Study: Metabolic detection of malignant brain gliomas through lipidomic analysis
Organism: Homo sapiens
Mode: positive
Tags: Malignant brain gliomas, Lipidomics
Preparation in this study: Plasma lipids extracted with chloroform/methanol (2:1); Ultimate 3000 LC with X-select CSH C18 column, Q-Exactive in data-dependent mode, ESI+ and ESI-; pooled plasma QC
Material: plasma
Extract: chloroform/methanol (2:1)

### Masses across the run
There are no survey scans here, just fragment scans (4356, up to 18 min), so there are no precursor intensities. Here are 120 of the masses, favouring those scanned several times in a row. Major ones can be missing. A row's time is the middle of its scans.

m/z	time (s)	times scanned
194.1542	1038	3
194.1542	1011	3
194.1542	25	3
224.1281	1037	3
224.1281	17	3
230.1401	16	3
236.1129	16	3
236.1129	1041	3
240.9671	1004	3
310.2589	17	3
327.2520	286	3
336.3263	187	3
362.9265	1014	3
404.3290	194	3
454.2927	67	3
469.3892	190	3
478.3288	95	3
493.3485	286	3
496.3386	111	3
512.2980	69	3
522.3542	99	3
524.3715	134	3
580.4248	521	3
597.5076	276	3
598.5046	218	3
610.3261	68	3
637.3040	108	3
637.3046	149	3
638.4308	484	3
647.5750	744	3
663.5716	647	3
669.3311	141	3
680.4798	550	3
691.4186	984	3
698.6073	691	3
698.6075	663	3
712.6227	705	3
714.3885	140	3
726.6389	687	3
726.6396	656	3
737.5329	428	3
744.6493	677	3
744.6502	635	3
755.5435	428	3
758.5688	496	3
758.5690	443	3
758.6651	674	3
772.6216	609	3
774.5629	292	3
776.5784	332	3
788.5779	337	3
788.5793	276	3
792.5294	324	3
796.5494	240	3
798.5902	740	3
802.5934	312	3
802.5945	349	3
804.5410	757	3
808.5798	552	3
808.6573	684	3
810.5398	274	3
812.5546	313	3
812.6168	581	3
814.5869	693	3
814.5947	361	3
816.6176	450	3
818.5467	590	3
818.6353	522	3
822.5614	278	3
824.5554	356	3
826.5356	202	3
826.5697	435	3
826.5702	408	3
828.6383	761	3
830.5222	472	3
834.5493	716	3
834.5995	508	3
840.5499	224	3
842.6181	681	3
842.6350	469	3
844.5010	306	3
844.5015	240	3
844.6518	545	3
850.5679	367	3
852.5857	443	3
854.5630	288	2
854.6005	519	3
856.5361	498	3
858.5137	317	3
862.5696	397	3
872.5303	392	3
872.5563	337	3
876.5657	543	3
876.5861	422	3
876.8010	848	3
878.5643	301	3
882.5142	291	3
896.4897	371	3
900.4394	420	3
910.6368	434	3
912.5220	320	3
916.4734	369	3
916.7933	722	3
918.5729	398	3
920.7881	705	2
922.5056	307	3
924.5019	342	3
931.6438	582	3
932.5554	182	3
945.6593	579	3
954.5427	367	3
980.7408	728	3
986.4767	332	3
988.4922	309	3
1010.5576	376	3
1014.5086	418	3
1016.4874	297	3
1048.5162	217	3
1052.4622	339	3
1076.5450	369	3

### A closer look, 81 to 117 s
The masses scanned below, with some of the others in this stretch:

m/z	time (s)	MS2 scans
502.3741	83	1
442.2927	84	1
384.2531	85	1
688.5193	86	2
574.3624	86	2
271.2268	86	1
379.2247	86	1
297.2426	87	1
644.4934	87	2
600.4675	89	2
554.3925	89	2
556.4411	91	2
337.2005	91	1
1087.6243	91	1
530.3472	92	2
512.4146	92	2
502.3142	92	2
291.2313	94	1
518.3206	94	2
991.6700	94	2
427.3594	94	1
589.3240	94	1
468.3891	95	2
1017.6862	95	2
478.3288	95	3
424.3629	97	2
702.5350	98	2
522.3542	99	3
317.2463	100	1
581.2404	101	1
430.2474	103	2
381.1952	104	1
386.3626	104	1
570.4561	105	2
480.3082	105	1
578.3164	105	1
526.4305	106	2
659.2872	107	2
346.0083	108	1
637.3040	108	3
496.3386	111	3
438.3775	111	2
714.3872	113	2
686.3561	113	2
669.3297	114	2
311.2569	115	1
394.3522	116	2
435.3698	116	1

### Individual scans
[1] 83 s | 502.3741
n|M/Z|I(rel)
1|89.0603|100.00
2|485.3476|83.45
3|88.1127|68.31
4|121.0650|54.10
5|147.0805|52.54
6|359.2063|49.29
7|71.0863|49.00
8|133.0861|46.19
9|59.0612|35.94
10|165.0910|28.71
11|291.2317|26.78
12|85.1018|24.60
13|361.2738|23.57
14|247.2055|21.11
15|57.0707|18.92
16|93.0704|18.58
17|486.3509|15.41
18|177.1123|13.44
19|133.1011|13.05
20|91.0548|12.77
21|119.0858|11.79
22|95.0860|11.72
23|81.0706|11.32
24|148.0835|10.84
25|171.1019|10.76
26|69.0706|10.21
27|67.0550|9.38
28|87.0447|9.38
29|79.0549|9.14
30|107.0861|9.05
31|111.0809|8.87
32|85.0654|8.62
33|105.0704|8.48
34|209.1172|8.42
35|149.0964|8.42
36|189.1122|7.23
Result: Composition C27H52NO7+; not identified further. (p = 1.00)

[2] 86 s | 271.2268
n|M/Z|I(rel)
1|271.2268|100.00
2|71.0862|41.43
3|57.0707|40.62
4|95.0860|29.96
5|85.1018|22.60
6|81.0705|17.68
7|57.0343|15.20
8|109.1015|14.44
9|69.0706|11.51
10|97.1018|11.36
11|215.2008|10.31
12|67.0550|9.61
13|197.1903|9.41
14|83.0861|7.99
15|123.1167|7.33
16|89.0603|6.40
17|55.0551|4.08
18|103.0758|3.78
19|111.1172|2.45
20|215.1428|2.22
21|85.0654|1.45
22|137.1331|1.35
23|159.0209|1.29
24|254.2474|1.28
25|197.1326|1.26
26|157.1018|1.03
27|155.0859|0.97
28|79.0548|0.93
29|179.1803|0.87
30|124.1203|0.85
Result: Fragments: 95.0860 C7H11+, 85.1018 C6H13+, 81.0705 C6H9+, 71.0862 C5H11+, 57.0707 C4H9+, 57.0343 C3H5O+. Composition C16H31O3+; not identified further. May be an in-source fragment. (p = 1.00)

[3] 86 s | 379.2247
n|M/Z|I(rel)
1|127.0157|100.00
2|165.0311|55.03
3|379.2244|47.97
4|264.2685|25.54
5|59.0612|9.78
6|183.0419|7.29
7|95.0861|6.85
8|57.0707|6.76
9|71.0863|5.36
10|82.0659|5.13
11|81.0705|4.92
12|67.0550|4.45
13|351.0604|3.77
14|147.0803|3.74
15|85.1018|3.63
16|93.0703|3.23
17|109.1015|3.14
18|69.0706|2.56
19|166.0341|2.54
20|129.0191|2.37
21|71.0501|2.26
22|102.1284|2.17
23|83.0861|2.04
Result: Tentative composition C18H36O6P+. May be an in-source fragment. (p = 0.56)

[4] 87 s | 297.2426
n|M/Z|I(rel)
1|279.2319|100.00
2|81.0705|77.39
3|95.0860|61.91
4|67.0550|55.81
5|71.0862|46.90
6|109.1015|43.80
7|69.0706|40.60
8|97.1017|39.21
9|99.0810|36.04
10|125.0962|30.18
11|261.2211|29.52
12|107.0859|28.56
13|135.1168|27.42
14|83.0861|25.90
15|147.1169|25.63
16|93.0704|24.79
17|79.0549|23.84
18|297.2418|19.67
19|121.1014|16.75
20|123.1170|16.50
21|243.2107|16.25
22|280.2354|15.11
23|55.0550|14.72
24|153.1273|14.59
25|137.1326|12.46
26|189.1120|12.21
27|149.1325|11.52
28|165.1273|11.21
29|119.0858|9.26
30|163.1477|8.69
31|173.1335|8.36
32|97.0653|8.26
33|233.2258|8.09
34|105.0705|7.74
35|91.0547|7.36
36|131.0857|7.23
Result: Composition C18H33O3+; not identified further. (p = 1.00)

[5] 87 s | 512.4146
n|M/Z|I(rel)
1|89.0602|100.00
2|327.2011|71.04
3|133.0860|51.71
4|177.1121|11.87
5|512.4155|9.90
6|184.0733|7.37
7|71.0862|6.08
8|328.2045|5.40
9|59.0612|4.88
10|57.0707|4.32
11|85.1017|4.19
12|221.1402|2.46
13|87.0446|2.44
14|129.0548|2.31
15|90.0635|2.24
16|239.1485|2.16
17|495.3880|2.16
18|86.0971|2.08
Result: Assigned ions: 327.2011 C14H31O8+, 89.0602 C4H9O2+. Likely formula C26H54O8 ([M+NH4]+, ion C26H58NO8+). (p = 0.94)

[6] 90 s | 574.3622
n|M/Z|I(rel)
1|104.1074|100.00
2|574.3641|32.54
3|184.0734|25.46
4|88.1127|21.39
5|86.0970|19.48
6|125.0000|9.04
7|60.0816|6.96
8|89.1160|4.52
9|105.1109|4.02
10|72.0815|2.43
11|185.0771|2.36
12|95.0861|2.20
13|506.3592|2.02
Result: By mass alone: 104.1074 C5H14NO+, 88.1127 C5H14N+, 86.0970 C5H12N+, 60.0816 C3H10N+. Commonly read as 104.1074 (choline), though other structures fit.

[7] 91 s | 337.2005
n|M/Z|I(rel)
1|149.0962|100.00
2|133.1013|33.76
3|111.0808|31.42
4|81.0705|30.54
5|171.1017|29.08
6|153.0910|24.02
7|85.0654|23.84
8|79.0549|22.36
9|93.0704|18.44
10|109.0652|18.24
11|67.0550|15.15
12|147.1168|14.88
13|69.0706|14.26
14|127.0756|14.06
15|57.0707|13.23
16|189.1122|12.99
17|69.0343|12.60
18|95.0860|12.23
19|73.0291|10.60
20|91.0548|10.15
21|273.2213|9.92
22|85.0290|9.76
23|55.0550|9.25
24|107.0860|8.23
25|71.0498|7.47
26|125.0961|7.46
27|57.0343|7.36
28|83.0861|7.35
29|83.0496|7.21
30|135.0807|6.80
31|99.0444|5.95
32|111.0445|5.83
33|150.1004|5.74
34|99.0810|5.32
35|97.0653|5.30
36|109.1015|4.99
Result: Likely formula C19H28O5 ([M+H]+, ion C19H29O5+). (p = 0.93)

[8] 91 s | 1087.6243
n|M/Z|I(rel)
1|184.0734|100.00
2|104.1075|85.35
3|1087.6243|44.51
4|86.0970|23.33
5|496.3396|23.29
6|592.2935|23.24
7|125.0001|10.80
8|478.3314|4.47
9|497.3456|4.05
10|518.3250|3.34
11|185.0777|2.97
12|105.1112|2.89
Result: By mass alone: 104.1075 C5H14NO+, 86.0970 C5H12N+. Commonly read as 104.1075 (choline), though other structures fit.

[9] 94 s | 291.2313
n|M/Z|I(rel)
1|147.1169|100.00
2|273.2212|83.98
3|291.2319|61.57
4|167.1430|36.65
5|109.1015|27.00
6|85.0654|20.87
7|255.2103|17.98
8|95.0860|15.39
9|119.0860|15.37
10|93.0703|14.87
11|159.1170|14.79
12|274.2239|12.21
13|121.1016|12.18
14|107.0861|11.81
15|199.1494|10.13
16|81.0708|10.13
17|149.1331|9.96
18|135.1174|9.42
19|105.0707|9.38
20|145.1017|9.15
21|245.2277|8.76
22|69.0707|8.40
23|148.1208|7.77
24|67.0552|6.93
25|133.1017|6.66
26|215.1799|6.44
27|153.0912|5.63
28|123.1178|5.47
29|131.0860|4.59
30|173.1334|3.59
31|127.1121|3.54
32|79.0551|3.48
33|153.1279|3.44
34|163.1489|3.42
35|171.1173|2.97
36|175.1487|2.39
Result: Composition C19H31O2+; not identified further. (p = 1.00)

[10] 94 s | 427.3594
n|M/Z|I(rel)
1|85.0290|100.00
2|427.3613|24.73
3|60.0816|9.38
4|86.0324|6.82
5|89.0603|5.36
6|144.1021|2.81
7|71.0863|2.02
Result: Tentative composition C25H48NO4+. The selected precursor is its M+1 isotope peak. (p = 0.66)

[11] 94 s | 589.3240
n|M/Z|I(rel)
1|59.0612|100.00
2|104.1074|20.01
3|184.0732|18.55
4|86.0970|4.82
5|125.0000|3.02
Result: By mass alone: 104.1074 C5H14NO+, 59.0612 C2H7N2+. Commonly read as 104.1074 (choline), though other structures fit.

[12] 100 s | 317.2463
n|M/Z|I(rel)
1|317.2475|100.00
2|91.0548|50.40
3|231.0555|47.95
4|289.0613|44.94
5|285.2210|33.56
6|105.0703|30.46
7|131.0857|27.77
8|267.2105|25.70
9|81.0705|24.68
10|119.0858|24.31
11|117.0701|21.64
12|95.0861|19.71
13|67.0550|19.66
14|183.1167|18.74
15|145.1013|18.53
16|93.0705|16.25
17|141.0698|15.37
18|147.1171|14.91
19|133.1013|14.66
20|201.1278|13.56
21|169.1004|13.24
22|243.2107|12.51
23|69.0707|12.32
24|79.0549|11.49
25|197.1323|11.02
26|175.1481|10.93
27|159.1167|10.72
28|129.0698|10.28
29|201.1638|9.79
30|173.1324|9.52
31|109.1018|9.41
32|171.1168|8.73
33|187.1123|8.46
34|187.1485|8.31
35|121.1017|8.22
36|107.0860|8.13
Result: Composition C21H33O2+; not identified further. (p = 0.98)

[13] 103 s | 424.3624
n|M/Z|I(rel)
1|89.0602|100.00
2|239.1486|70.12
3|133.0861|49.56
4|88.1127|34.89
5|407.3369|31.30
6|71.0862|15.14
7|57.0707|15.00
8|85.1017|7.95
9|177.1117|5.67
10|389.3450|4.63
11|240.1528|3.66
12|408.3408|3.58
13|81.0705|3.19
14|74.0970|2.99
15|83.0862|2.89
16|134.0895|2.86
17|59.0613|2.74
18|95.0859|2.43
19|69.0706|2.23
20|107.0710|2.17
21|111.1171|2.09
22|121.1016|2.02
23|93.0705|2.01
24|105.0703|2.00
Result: Peaks explained: 407.3369 C22H47O6+, 239.1486 C10H23O6+. Composition C22H50NO6+; not identified further. (p = 0.98)

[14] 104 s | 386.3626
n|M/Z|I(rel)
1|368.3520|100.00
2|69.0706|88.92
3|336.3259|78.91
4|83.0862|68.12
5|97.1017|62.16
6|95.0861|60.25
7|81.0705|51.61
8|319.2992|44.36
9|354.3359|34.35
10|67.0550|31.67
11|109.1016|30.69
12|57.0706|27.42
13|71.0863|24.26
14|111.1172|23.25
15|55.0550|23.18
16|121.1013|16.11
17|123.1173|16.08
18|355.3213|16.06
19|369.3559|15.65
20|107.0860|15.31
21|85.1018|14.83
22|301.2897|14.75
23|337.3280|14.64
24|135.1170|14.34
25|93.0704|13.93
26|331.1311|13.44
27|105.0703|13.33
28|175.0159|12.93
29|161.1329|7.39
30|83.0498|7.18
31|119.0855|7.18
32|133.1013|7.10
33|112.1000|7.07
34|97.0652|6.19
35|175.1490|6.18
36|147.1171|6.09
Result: Composition C23H48NO3+; not identified further. (p = 0.99)

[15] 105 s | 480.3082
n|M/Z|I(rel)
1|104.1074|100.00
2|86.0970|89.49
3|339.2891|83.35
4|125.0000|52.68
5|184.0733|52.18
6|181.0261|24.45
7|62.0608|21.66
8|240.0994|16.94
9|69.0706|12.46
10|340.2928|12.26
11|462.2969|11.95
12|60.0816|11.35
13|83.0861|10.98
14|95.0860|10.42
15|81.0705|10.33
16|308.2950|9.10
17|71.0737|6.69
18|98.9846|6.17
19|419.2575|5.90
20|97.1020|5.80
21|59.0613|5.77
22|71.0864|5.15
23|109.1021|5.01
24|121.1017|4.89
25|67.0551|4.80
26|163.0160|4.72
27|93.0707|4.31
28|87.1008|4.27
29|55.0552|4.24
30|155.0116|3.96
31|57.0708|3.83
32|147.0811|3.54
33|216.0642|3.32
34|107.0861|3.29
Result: Composition C23H47NO7P+; not identified further. (p = 1.00)

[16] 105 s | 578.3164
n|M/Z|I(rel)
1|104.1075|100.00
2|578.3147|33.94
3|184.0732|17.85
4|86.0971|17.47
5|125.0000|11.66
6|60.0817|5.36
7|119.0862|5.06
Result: By mass alone: 119.0862 C9H11+, 104.1075 C5H14NO+, 86.0971 C5H12N+, 60.0817 C3H10N+. Commonly read as 104.1075 (choline), though other structures fit.

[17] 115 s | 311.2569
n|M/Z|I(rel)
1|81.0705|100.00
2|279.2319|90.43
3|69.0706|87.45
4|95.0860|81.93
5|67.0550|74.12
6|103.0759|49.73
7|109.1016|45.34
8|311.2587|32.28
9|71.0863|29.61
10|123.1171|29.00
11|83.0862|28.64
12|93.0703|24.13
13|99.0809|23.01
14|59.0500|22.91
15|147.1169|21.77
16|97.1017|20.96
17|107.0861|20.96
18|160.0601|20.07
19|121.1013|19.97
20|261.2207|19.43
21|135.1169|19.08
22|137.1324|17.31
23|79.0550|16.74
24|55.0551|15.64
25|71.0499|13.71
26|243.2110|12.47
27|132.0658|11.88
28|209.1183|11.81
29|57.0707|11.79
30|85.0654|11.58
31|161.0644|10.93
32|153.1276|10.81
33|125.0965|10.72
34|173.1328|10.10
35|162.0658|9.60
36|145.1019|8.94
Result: Composition C19H35O3+; not identified further. (p = 0.99)

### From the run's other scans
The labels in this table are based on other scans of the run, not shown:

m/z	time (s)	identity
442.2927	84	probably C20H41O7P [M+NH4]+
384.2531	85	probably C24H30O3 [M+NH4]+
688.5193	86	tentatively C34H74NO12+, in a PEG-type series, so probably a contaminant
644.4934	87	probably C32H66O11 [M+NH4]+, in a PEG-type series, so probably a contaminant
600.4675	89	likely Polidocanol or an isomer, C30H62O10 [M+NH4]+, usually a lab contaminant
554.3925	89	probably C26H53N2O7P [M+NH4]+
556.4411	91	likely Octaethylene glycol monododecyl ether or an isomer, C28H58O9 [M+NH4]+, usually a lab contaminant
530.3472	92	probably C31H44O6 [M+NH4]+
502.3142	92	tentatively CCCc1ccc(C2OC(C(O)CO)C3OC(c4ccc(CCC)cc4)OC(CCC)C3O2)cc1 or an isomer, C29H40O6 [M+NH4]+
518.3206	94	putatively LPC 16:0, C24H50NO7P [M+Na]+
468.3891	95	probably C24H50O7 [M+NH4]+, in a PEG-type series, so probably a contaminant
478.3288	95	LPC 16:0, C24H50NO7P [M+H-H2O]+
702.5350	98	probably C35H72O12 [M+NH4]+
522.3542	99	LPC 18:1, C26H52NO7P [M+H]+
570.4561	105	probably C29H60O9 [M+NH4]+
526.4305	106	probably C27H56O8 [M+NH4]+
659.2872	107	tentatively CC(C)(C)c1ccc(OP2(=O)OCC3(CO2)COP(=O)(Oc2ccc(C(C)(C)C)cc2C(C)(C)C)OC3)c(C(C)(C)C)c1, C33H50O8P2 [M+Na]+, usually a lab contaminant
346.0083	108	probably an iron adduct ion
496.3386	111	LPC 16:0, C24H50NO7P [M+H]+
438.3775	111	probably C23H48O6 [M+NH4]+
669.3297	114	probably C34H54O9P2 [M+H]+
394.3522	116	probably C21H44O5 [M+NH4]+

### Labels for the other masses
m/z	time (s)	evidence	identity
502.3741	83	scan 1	C27H52NO7+
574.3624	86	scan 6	unknown
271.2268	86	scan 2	C16H31O3+
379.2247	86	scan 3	tentatively C18H36O6P+
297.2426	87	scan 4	C18H33O3+
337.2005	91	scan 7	probably C19H28O5 [M+H]+
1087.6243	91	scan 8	unknown
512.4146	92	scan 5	probably C26H54O8 [M+NH4]+, in a PEG-type series, so probably a contaminant
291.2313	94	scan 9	C19H31O2+
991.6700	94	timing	probably [2M+H]+ of the molecule that gives 518.3206 (putatively LPC 16:0)
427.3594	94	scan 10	perhaps an isotope peak of C25H48NO4+
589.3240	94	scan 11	unknown
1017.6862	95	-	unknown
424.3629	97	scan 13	C22H50NO6+, in a PEG-type series, so probably a contaminant
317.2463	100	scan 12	C21H33O2+
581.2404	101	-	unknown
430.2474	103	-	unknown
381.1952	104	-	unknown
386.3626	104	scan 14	C23H48NO3+
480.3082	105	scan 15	C23H47NO7P+
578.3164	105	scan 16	unknown
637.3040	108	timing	probably [M+H]+ of the molecule that gives 659.2872 (C33H50O8P2), usually a lab contaminant
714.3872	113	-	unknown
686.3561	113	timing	probably [M+NH4]+ of the molecule that gives 669.3297 (C34H54O9P2)
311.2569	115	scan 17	C19H35O3+
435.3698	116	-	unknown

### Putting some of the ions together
- At 94 s, 2 masses probably come from one molecule, putatively LPC 16:0 (C24H50NO7P): 518.3206 [M+Na]+ and 991.6700 [2M+H]+.
- At 107 s, 2 masses probably come from one molecule, tentatively CC(C)(C)c1ccc(OP2(=O)OCC3(CO2)COP(=O)(Oc2ccc(C(C)(C)C)cc2C(C)(C)C)OC3)c(C(C)(C)C)c1 (C33H50O8P2), usually a lab contaminant: 659.2872 [M+Na]+ and 637.3040 [M+H]+.
- At 114 s, 2 masses probably come from one molecule, C34H54O9P2: 669.3297 [M+H]+ and 686.3561 [M+NH4]+.